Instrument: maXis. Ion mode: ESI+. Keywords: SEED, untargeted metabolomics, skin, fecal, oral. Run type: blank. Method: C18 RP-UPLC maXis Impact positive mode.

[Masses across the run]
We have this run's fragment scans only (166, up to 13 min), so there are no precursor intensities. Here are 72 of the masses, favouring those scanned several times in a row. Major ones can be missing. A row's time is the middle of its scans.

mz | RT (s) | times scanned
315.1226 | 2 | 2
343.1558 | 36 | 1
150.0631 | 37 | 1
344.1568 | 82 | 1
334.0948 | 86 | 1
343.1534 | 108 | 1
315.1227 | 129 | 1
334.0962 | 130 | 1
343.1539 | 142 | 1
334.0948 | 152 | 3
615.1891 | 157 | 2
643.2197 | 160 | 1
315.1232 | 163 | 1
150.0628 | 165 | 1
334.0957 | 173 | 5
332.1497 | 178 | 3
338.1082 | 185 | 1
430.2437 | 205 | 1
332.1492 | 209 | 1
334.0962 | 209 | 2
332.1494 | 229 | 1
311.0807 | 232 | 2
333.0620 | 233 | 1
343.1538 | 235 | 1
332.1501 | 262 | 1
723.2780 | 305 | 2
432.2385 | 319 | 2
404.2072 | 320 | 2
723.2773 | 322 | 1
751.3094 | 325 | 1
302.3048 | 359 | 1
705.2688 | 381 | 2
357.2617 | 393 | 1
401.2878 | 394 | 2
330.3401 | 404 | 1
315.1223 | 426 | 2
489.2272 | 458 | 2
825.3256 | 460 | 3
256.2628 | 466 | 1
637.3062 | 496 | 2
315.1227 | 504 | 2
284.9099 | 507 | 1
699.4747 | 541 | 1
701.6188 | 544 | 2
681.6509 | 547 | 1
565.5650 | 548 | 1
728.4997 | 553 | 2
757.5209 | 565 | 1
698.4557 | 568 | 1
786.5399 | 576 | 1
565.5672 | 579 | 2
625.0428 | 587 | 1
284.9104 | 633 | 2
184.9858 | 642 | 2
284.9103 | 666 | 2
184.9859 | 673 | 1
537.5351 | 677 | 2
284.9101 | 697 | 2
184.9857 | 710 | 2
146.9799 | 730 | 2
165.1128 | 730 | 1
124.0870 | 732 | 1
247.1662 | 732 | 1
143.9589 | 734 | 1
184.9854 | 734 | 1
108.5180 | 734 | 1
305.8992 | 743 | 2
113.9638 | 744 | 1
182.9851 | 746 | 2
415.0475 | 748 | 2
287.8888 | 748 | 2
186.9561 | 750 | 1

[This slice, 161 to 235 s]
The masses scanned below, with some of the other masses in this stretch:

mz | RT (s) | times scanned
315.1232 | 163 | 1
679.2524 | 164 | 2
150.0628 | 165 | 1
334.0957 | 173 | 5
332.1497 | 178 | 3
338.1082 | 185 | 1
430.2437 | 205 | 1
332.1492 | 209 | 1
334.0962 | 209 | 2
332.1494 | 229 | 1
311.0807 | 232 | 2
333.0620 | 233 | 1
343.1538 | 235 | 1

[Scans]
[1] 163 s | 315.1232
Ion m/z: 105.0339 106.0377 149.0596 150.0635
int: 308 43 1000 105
[M+H]+ of C18H18O5; best candidate, uncertain: Diethylene glycol dibenzoate, O=C(OCCOCCOC(=O)c1ccccc1)c1ccccc1. Confidence 0.56.
Fragment ions:
- 149.0596 = C9H9O2+
- 105.0339 = C7H5O+
Candidates for C18H18O5 [M+H]+, with the chance of each:
- 56% Diethylene glycol dibenzoate, O=C(OCCOCCOC(=O)c1ccccc1)c1ccccc1
- 44% not listed

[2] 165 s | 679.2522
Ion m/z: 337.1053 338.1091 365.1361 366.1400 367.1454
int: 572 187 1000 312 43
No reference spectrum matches. Tentative formulas, best first: C40H39O10+, score 0.15.

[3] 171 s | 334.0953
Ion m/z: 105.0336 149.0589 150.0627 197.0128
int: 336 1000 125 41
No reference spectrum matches. No confident formula.

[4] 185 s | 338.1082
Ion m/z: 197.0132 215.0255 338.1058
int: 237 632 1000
Ion formula probably C18H18NaO5+. What was isolated is the M+1 isotope of that ion.

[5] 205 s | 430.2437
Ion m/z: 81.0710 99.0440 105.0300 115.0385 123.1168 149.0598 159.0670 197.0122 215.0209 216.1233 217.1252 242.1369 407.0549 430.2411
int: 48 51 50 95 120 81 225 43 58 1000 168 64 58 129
Likely COC(=O)CCC(=O)OCCN1C(C)(C)CC(OC(=O)CCC(=O)OC)CC1(C)C (C21H35NO8, [M+H]+). Confidence 0.77. Likely class: Carboxylic acids and derivatives.
Fragment ions:
- 430.2411 = C21H36NO8+ (precursor)
- 242.1369 = C12H20NO4+
- 216.1233 = C10H18NO4+
- 215.0209 = C8H7O7+
- 159.0670 = C7H11O4+ from *CCOC(=O)CCC(=O)OC
- 149.0598 = C9H9O2+
- 123.1168 = C9H15+
- 115.0385 = C5H7O3+ from *C(=O)CCC(=O)OC
- 99.0440 = C5H7O2+
- 81.0710 = C6H9+
Candidates for C21H35NO8 [M+H]+, with the chance of each:
- 77% COC(=O)CCC(=O)OCCN1C(C)(C)CC(OC(=O)CCC(=O)OC)CC1(C)C
- 23% not listed

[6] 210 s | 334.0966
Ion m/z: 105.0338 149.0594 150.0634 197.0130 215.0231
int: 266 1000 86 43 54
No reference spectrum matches. No confident formula.

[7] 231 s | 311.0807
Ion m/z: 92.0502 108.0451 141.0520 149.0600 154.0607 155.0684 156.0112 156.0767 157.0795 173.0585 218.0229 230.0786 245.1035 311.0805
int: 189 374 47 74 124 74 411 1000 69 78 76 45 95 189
Likely Sulfadimethoxine, COc1cc(NS(=O)(=O)c2ccc(N)cc2)nc(OC)n1 (C12H14N4O4S, [M+H]+). Confidence 0.79. Likely class: Benzene and substituted derivatives.
Fragment ions:
- 311.0805 = C12H15N4O4S+ (precursor)
- 245.1035 = C12H13N4O2+ (loss of H2O2S)
- 218.0229 = C6H8N3O4S+ from *S(=O)(=O)Nc1cc(OC)nc(OC)n1
- 156.0767 = C6H10N3O2+ from *Nc1cc(OC)nc(OC)n1
- 156.0112 = C6H6NO2S+ from *S(=O)(=O)c1ccc(N)cc1
- 154.0607 = C6H8N3O2+ from *Nc1cc(OC)nc(OC)n1
- 149.0600 = C9H9O2+
- 108.0451 = C6H6NO+
- 92.0502 = C6H6N+ from *c1ccc(N)cc1
Candidates for C12H14N4O4S [M+H]+, with the chance of each:
- 79% Sulfadimethoxine, COc1cc(NS(=O)(=O)c2ccc(N)cc2)nc(OC)n1
- 9% sulphamoprine, COc1cc(OC)nc(NS(=O)(=O)c2ccc(N)cc2)n1
- 5% Sulfadoxine, COc1ncnc(NS(=O)(=O)c2ccc(N)cc2)c1OC
- 7% not listed

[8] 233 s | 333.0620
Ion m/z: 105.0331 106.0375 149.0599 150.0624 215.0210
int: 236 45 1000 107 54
Elutes with scan 7, and the two masses fit one molecule, C12H14N4O4S, as [M+H]+ there and [M+Na]+ here. Likely Sulfadimethoxine, COc1cc(NS(=O)(=O)c2ccc(N)cc2)nc(OC)n1 (C12H14N4O4S, [M+Na]+). Confidence 0.73. Likely class: Benzene and substituted derivatives. This ion alone may not settle the call.
Fragment ions:
- 149.0599 = C9H9O2+

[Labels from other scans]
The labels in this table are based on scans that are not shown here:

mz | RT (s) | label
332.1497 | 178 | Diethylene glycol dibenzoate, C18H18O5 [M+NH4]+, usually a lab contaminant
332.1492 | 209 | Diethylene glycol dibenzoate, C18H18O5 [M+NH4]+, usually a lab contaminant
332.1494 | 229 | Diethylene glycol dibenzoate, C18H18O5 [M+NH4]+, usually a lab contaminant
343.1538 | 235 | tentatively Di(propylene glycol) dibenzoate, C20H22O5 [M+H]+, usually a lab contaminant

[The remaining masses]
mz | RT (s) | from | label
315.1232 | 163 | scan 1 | tentatively Diethylene glycol dibenzoate, C18H18O5 [M+H]+, usually a lab contaminant
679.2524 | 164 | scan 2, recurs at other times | unlabelled (perhaps background, or a peak's tail)
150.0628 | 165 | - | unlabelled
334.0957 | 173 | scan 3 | unlabelled
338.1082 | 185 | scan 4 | perhaps an isotope peak of C18H18NaO5+
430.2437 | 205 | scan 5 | likely COC(=O)CCC(=O)OCCN1C(C)(C)CC(OC(=O)CCC(=O)OC)CC1(C)C, C21H35NO8 [M+H]+, usually a lab contaminant
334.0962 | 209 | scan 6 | unlabelled
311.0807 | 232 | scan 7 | likely Sulfadimethoxine, C12H14N4O4S [M+H]+, often an added standard
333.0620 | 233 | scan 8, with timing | probably [M+Na]+ of the molecule that gives 311.0807 (likely Sulfadimethoxine), often an added standard

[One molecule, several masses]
- At 232 s, 2 masses probably come from one molecule, likely Sulfadimethoxine (C12H14N4O4S), often an added standard: 311.0807 [M+H]+ and 333.0620 [M+Na]+.